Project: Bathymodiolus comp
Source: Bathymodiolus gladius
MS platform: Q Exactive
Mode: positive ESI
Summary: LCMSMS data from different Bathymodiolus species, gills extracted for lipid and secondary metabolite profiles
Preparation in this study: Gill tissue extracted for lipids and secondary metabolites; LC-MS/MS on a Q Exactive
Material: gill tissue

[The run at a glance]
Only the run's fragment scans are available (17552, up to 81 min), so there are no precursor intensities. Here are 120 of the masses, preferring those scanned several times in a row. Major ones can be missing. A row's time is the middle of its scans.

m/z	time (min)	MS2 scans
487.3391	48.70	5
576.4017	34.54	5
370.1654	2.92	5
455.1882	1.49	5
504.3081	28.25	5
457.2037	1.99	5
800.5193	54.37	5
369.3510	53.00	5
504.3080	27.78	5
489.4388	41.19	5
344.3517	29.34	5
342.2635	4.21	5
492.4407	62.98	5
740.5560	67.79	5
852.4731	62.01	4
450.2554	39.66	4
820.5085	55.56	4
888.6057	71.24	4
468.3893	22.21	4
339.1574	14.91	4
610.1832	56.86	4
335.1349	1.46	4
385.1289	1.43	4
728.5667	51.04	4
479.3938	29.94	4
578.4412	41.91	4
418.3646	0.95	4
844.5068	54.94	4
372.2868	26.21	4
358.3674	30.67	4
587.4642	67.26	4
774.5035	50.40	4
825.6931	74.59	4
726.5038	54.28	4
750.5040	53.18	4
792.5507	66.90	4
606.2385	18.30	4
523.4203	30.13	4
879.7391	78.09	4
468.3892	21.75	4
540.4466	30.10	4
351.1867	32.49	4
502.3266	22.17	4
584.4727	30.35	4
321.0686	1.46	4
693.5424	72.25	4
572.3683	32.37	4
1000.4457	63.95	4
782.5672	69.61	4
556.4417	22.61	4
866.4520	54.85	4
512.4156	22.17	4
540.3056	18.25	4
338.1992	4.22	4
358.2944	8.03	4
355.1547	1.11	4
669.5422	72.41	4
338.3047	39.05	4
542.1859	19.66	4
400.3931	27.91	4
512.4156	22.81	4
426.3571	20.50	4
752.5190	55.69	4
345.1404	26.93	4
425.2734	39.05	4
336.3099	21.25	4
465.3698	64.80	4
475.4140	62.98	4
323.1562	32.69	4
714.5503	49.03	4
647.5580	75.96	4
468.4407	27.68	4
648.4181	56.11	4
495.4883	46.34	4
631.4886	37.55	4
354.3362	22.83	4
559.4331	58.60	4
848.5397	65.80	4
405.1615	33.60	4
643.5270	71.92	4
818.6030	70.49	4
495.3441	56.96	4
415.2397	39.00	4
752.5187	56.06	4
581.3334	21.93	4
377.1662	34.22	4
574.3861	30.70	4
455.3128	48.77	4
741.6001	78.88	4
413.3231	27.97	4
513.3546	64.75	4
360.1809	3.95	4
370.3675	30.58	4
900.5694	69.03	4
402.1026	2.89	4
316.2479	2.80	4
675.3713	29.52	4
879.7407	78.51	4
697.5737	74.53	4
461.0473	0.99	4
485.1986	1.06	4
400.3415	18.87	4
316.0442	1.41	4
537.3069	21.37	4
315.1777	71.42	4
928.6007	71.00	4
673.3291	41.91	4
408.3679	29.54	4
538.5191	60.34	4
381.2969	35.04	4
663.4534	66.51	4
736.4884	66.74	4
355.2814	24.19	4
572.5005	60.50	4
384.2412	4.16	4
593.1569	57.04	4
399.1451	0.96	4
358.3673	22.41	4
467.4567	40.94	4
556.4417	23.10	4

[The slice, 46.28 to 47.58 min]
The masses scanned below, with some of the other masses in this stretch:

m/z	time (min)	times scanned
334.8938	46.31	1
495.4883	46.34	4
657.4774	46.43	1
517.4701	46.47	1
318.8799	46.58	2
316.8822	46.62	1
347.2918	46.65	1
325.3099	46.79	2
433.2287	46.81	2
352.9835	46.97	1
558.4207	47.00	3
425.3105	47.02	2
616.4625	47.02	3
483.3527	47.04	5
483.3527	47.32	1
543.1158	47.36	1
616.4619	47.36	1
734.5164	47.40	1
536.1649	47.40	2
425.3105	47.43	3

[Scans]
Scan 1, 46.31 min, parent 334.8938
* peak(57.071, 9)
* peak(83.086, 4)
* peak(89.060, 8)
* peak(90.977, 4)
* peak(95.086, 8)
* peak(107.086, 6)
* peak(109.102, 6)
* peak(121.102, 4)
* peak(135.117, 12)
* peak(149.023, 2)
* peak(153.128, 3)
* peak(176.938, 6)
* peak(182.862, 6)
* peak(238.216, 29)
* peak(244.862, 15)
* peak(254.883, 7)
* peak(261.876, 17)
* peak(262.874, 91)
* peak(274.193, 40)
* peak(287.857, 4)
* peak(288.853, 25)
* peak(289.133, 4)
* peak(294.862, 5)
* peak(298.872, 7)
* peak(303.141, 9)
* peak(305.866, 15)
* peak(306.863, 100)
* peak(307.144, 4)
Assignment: Neutral losses: C2H4 to 306.863, C2H6O to 288.853. Low-mass fragments fit 109.102 C8H13+, 107.086 C8H11+, 95.086 C7H11+, 89.060 C4H9O2+. No confident formula. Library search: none.

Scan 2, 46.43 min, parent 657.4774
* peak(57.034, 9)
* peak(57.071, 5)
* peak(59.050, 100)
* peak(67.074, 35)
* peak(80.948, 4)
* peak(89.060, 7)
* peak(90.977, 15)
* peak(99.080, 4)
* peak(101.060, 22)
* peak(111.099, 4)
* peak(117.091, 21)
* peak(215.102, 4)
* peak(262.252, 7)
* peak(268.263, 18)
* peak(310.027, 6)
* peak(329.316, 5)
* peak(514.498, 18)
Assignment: Likely PPG (11), CC(O)COC(C)COC(C)COC(C)COC(C)COC(C)COC(C)COC(C)COC(C)COC(C)COC(C)CO (C33H68O12, [M+H]+). Confidence 0.84.
Annotated peaks:
- m/z 117.091 C6H13O2+
- m/z 101.060 C5H9O2+
- m/z 99.080 C6H11O+
- m/z 89.060 C4H9O2+
- m/z 59.050 C3H7O+
- m/z 57.071 C4H9+
- m/z 57.034 C3H5O+
Chance of each structure for C33H68O12 [M+H]+:
- PPG (11), CC(O)COC(C)COC(C)COC(C)COC(C)COC(C)COC(C)COC(C)COC(C)COC(C)COC(C)CO: 84%
- not listed: 16%

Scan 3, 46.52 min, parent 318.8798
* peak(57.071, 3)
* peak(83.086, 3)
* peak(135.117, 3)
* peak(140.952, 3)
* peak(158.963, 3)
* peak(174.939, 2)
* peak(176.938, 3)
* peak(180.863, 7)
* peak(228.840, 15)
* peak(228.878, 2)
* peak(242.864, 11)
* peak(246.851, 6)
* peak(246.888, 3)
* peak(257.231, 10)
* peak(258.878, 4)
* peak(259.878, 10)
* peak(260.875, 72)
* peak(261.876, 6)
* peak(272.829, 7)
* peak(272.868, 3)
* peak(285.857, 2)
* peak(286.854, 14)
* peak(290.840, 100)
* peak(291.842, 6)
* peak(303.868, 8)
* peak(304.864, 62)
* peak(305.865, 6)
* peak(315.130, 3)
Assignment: Likely inorganic or metal-containing ion. Confidence 0.80.

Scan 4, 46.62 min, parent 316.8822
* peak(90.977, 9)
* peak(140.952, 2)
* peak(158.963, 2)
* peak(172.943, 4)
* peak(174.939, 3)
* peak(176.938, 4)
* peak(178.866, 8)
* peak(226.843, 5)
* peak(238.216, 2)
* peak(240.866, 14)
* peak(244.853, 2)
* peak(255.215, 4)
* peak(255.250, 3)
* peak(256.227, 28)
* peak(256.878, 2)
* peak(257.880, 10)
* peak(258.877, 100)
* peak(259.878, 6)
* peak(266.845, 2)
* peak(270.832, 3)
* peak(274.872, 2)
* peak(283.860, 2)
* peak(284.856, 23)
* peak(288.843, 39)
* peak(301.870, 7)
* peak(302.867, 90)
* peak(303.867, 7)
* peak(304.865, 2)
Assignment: Likely inorganic or metal-containing ion. Confidence 0.80.

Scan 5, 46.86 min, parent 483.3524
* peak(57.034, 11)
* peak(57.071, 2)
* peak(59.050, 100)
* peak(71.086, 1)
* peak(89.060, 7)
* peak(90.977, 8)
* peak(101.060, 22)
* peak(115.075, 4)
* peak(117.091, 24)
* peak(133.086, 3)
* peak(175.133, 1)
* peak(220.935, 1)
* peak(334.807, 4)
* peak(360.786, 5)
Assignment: PPG (8), CC(O)COC(C)COC(C)COC(C)COC(C)COC(C)COC(C)COC(C)CO or a close isomer (C24H50O9, [M+H]+). Confidence 0.95. Class: Organooxygen compounds.
Annotated peaks:
- m/z 117.091 C6H13O2+
- m/z 115.075 C6H11O2+
- m/z 101.060 C5H9O2+
- m/z 89.060 C4H9O2+
- m/z 59.050 C3H7O+
- m/z 57.034 C3H5O+
Chance of each structure for C24H50O9 [M+H]+:
- PPG (8), CC(O)COC(C)COC(C)COC(C)COC(C)COC(C)COC(C)COC(C)CO: 44%
- not listed: 56%

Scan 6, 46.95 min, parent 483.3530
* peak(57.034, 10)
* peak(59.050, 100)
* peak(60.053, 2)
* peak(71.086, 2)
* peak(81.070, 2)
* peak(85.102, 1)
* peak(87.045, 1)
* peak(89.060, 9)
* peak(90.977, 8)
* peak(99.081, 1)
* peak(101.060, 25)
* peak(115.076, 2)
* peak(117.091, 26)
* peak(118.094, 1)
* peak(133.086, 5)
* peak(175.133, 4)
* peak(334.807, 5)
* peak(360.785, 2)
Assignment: PPG (8), CC(O)COC(C)COC(C)COC(C)COC(C)COC(C)COC(C)COC(C)CO or a close isomer (C24H50O9, [M+H]+). Confidence 0.94.
Annotated peaks:
- m/z 133.086 C6H13O3+
- m/z 117.091 C6H13O2+
- m/z 101.060 C5H9O2+
- m/z 89.060 C4H9O2+
- m/z 59.050 C3H7O+
- m/z 57.034 C3H5O+
Chance of each structure for C24H50O9 [M+H]+:
- PPG (8), CC(O)COC(C)COC(C)COC(C)COC(C)COC(C)COC(C)COC(C)CO: 43%
- not listed: 57%

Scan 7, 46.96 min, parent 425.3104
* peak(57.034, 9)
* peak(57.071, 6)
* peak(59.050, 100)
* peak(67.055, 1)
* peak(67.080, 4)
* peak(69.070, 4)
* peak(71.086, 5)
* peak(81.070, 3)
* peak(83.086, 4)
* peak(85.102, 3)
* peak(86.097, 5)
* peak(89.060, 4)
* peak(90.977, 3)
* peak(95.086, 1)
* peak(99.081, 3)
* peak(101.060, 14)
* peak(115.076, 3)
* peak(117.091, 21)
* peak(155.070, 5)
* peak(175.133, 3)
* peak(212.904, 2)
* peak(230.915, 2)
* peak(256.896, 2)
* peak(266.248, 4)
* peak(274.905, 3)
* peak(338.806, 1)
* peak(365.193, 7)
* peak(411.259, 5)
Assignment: PPG (7), CC(O)COC(C)COC(C)COC(C)COC(C)COC(C)COC(C)CO or a close isomer (C21H44O8, [M+H]+). Confidence 0.91. Class: Organooxygen compounds.
Annotated peaks:
- m/z 155.070 C8H11O3+
- m/z 117.091 C6H13O2+
- m/z 101.060 C5H9O2+
- m/z 89.060 C4H9O2+
- m/z 71.086 C5H11+
- m/z 69.070 C5H9+
- m/z 59.050 C3H7O+
- m/z 57.071 C4H9+
- m/z 57.034 C3H5O+
Chance of each structure for C21H44O8 [M+H]+:
- PPG (7), CC(O)COC(C)COC(C)COC(C)COC(C)COC(C)COC(C)CO: 47%
- not listed: 53%

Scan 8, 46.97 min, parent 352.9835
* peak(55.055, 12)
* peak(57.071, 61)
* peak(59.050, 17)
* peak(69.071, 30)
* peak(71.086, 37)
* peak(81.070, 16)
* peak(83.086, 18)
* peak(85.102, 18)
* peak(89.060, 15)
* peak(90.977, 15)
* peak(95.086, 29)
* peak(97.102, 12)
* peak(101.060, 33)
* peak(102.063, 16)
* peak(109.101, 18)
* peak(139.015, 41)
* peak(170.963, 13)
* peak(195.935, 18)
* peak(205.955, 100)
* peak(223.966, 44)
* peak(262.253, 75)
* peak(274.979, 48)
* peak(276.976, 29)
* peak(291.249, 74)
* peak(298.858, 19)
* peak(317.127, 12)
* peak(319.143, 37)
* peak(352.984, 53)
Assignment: Low-mass fragments fit 109.101 C8H13+, 101.060 C5H9O2+, 97.102 C7H13+, 95.086 C7H11+, 89.060 C4H9O2+, 85.102 C6H13+, 83.086 C6H11+, 81.070 C6H9+, 71.086 C5H11+, 69.071 C5H9+, 59.050 C3H7O+, 55.055 C4H7+. No confident formula. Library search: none.

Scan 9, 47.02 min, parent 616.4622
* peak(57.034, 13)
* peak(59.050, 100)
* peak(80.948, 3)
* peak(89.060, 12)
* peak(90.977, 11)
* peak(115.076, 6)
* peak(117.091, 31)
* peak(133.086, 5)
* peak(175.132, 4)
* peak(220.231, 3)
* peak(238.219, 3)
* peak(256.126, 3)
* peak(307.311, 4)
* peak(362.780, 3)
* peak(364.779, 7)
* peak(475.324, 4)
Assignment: PPG (10), CC(O)COC(C)COC(C)COC(C)COC(C)COC(C)COC(C)COC(C)COC(C)COC(C)CO or a close isomer (C30H62O11, [M+NH4]+). Confidence 0.95. Class: Organooxygen compounds.
Annotated peaks:
- m/z 133.086 C6H13O3+
- m/z 117.091 C6H13O2+
- m/z 115.076 C6H11O2+
- m/z 89.060 C4H9O2+
- m/z 59.050 C3H7O+
- m/z 57.034 C3H5O+
Chance of each structure for C30H62O11 [M+NH4]+:
- PPG (10), CC(O)COC(C)COC(C)COC(C)COC(C)COC(C)COC(C)COC(C)COC(C)COC(C)CO: 39%
- CC(O)COC(C)COC(C)COC(C)COC(C)COCC(C)OCC(C)OCC(C)OCC(C)OCC(C)O: 6%
- not listed: 55%

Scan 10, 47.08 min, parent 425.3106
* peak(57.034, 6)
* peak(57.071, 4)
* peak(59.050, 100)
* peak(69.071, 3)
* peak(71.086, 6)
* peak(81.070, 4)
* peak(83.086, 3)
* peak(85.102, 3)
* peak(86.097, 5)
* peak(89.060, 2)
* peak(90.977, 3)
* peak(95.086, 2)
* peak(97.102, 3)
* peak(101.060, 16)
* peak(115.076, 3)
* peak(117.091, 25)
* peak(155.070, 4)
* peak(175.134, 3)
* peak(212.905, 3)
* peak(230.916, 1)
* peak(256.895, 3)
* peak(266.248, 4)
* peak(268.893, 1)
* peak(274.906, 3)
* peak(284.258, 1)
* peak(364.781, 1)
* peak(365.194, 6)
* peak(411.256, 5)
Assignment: PPG (7), CC(O)COC(C)COC(C)COC(C)COC(C)COC(C)COC(C)CO or a close isomer (C21H44O8, [M+H]+). Confidence 0.92. Class: Organooxygen compounds.
Annotated peaks:
- m/z 155.070 C8H11O3+
- m/z 117.091 C6H13O2+
- m/z 101.060 C5H9O2+
- m/z 71.086 C5H11+
- m/z 59.050 C3H7O+
- m/z 57.034 C3H5O+
Chance of each structure for C21H44O8 [M+H]+:
- PPG (7), CC(O)COC(C)COC(C)COC(C)COC(C)COC(C)COC(C)CO: 47%
- not listed: 53%

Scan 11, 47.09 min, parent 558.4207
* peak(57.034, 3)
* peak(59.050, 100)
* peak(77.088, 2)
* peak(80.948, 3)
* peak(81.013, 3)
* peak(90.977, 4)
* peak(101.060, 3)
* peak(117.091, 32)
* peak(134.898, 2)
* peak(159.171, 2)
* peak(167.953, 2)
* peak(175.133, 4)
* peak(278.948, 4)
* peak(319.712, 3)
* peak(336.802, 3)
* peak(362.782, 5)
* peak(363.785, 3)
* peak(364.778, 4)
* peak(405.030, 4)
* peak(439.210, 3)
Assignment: Composition C27H60NO10+; not identified further. Another ion of the same compound would help confirm this. Confidence 0.97.
Annotated peaks:
- m/z 117.091 C6H13O2+
- m/z 59.050 C3H7O+

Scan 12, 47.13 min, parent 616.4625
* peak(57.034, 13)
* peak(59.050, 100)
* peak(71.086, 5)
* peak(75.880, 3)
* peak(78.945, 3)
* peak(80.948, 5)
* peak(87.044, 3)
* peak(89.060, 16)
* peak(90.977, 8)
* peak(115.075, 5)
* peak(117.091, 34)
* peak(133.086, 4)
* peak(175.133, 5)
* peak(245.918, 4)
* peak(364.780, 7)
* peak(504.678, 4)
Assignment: PPG (10), CC(O)COC(C)COC(C)COC(C)COC(C)COC(C)COC(C)COC(C)COC(C)COC(C)CO or a close isomer (C30H62O11, [M+NH4]+). Confidence 0.95. Class: Organooxygen compounds.
Annotated peaks:
- m/z 175.133 C9H19O3+
- m/z 133.086 C6H13O3+
- m/z 117.091 C6H13O2+
- m/z 115.075 C6H11O2+
- m/z 89.060 C4H9O2+
- m/z 71.086 C5H11+
- m/z 59.050 C3H7O+
- m/z 57.034 C3H5O+
Chance of each structure for C30H62O11 [M+NH4]+:
- PPG (10), CC(O)COC(C)COC(C)COC(C)COC(C)COC(C)COC(C)COC(C)COC(C)COC(C)CO: 39%
- CC(O)COC(C)COC(C)COC(C)COC(C)COCC(C)OCC(C)OCC(C)OCC(C)OCC(C)O: 6%
- not listed: 55%

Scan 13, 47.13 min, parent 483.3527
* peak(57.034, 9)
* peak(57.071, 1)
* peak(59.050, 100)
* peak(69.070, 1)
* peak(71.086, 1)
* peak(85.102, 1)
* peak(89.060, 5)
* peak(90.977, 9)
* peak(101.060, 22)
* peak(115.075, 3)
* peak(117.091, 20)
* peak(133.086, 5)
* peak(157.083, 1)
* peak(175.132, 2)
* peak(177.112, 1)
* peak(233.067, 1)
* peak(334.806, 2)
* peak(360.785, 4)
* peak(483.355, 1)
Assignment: PPG (8), CC(O)COC(C)COC(C)COC(C)COC(C)COC(C)COC(C)COC(C)CO or a close isomer (C24H50O9, [M+H]+). Confidence 0.95. Class: Organooxygen compounds.
Annotated peaks:
- m/z 483.355 C24H51O9+ (precursor)
- m/z 133.086 C6H13O3+
- m/z 117.091 C6H13O2+
- m/z 101.060 C5H9O2+
- m/z 89.060 C4H9O2+
- m/z 59.050 C3H7O+
- m/z 57.034 C3H5O+
Chance of each structure for C24H50O9 [M+H]+:
- PPG (8), CC(O)COC(C)COC(C)COC(C)COC(C)COC(C)COC(C)COC(C)CO: 44%
- not listed: 56%

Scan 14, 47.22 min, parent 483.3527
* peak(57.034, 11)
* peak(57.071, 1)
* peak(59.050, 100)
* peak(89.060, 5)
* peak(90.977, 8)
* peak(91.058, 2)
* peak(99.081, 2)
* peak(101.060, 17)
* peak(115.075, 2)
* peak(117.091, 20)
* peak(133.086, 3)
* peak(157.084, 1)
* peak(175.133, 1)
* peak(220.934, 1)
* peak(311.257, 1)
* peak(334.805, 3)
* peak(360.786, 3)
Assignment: PPG (8), CC(O)COC(C)COC(C)COC(C)COC(C)COC(C)COC(C)COC(C)CO or a close isomer (C24H50O9, [M+H]+). Confidence 0.95. Class: Organooxygen compounds.
Annotated peaks:
- m/z 117.091 C6H13O2+
- m/z 101.060 C5H9O2+
- m/z 89.060 C4H9O2+
- m/z 59.050 C3H7O+
- m/z 57.034 C3H5O+
Chance of each structure for C24H50O9 [M+H]+:
- PPG (8), CC(O)COC(C)COC(C)COC(C)COC(C)COC(C)COC(C)COC(C)CO: 44%
- not listed: 56%

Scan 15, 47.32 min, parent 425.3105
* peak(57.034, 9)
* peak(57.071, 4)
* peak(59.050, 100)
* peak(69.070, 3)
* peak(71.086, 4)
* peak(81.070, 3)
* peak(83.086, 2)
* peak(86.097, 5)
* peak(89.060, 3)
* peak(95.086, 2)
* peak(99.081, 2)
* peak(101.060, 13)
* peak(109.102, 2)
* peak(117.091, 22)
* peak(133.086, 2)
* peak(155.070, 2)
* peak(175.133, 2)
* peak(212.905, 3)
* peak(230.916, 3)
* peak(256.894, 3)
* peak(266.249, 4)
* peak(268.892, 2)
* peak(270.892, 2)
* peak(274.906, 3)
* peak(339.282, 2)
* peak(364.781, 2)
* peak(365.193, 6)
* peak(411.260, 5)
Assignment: PPG (7), CC(O)COC(C)COC(C)COC(C)COC(C)COC(C)COC(C)CO or a close isomer (C21H44O8, [M+H]+). Confidence 0.91.
Annotated peaks:
- m/z 117.091 C6H13O2+
- m/z 101.060 C5H9O2+
- m/z 71.086 C5H11+
- m/z 59.050 C3H7O+
- m/z 57.034 C3H5O+
Chance of each structure for C21H44O8 [M+H]+:
- PPG (7), CC(O)COC(C)COC(C)COC(C)COC(C)COC(C)COC(C)CO: 47%
- not listed: 53%

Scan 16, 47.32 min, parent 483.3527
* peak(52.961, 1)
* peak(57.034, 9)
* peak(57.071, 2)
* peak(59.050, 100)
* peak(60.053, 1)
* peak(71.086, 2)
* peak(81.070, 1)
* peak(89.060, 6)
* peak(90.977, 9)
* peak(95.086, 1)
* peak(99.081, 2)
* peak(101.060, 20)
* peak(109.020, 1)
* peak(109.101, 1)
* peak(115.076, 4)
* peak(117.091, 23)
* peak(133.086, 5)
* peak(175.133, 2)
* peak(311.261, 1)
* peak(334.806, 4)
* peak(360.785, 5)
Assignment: PPG (8), CC(O)COC(C)COC(C)COC(C)COC(C)COC(C)COC(C)COC(C)CO or a close isomer (C24H50O9, [M+H]+). Confidence 0.94.
Annotated peaks:
- m/z 133.086 C6H13O3+
- m/z 117.091 C6H13O2+
- m/z 101.060 C5H9O2+
- m/z 89.060 C4H9O2+
- m/z 59.050 C3H7O+
- m/z 57.034 C3H5O+
Chance of each structure for C24H50O9 [M+H]+:
- PPG (8), CC(O)COC(C)COC(C)COC(C)COC(C)COC(C)COC(C)COC(C)CO: 43%
- not listed: 57%

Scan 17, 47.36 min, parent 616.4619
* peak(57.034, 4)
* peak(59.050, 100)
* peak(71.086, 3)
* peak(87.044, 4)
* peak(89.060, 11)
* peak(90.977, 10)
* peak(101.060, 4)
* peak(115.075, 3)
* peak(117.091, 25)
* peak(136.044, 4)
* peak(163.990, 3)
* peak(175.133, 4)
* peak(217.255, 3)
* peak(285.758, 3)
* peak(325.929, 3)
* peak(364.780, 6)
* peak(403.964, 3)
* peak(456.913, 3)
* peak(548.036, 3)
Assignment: PPG (10), CC(O)COC(C)COC(C)COC(C)COC(C)COC(C)COC(C)COC(C)COC(C)COC(C)CO or a close isomer (C30H62O11, [M+NH4]+). Confidence 0.94. Class: Organooxygen compounds.
Annotated peaks:
- m/z 117.091 C6H13O2+
- m/z 101.060 C5H9O2+
- m/z 89.060 C4H9O2+
- m/z 59.050 C3H7O+
Chance of each structure for C30H62O11 [M+NH4]+:
- PPG (10), CC(O)COC(C)COC(C)COC(C)COC(C)COC(C)COC(C)COC(C)COC(C)COC(C)CO: 39%
- CC(O)COC(C)COC(C)COC(C)COC(C)COCC(C)OCC(C)OCC(C)OCC(C)OCC(C)O: 6%
- not listed: 55%

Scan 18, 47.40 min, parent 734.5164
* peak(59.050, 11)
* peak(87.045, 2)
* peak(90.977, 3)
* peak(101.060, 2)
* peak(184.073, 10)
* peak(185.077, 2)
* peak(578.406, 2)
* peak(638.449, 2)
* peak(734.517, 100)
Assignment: Low-mass fragments fit 101.060 C5H9O2+, 87.045 C4H7O2+, 59.050 C3H7O+. No confident formula. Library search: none.

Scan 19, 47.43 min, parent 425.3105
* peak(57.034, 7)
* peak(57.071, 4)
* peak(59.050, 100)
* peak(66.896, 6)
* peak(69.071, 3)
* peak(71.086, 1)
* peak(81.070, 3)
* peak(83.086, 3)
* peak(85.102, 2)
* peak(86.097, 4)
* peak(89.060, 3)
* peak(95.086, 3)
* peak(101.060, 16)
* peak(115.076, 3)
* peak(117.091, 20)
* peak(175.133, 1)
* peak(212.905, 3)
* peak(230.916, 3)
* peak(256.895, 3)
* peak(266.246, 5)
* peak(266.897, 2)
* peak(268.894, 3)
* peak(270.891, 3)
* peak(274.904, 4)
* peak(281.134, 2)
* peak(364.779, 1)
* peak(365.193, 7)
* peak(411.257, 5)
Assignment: PPG (7), CC(O)COC(C)COC(C)COC(C)COC(C)COC(C)COC(C)CO or a close isomer (C21H44O8, [M+H]+). Confidence 0.92. Class: Organooxygen compounds.
Annotated peaks:
- m/z 117.091 C6H13O2+
- m/z 101.060 C5H9O2+
- m/z 59.050 C3H7O+
- m/z 57.071 C4H9+
- m/z 57.034 C3H5O+
Chance of each structure for C21H44O8 [M+H]+:
- PPG (7), CC(O)COC(C)COC(C)COC(C)COC(C)COC(C)COC(C)CO: 47%
- not listed: 53%

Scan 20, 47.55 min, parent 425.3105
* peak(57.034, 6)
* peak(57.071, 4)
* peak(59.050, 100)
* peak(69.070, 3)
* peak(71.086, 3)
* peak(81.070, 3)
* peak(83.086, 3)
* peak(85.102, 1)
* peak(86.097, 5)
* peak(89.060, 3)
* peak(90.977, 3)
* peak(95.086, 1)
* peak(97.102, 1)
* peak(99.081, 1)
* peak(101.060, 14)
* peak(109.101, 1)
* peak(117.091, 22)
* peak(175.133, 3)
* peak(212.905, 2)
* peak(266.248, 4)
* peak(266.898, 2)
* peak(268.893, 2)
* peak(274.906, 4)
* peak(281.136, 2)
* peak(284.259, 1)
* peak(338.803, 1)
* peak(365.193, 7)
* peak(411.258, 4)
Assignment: PPG (7), CC(O)COC(C)COC(C)COC(C)COC(C)COC(C)COC(C)CO or a close isomer (C21H44O8, [M+H]+). Confidence 0.92. Class: Organooxygen compounds.
Annotated peaks:
- m/z 117.091 C6H13O2+
- m/z 101.060 C5H9O2+
- m/z 59.050 C3H7O+
- m/z 57.071 C4H9+
- m/z 57.034 C3H5O+
Chance of each structure for C21H44O8 [M+H]+:
- PPG (7), CC(O)COC(C)COC(C)COC(C)COC(C)COC(C)COC(C)CO: 48%
- not listed: 52%

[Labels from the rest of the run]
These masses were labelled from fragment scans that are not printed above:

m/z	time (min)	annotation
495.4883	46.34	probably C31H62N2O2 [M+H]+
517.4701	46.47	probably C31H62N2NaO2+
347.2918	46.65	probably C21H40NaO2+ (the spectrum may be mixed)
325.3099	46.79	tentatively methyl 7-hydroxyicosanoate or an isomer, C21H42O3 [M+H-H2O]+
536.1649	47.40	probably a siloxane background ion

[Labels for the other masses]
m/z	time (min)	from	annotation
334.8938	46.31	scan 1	unassigned
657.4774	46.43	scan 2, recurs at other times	likely PPG (11), C33H68O12 [M+H]+, usually a lab contaminant (perhaps background, or a peak's tail)
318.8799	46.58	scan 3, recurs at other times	probably an inorganic or metal-containing ion (perhaps background, or a peak's tail)
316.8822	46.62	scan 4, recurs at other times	probably an inorganic or metal-containing ion (perhaps background, or a peak's tail)
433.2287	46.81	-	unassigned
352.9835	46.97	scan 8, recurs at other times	unassigned (perhaps background, or a peak's tail)
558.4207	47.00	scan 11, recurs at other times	probably C27H60NO10+ (perhaps background, or a peak's tail)
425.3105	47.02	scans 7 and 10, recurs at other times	PPG (7) or an isomer, C21H44O8 [M+H]+, usually a lab contaminant (perhaps background, or a peak's tail)
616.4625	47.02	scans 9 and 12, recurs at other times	PPG (10) or an isomer, C30H62O11 [M+NH4]+, usually a lab contaminant (perhaps background, or a peak's tail)
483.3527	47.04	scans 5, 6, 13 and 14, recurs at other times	PPG (8) or an isomer, C24H50O9 [M+H]+, usually a lab contaminant (perhaps background, or a peak's tail)
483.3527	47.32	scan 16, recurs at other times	PPG (8) or an isomer, C24H50O9 [M+H]+, usually a lab contaminant (perhaps background, or a peak's tail)
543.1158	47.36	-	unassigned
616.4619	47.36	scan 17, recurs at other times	PPG (10) or an isomer, C30H62O11 [M+NH4]+, usually a lab contaminant (perhaps background, or a peak's tail)
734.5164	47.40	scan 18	unassigned
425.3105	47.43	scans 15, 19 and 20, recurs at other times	PPG (7) or an isomer, C21H44O8 [M+H]+, usually a lab contaminant (perhaps background, or a peak's tail)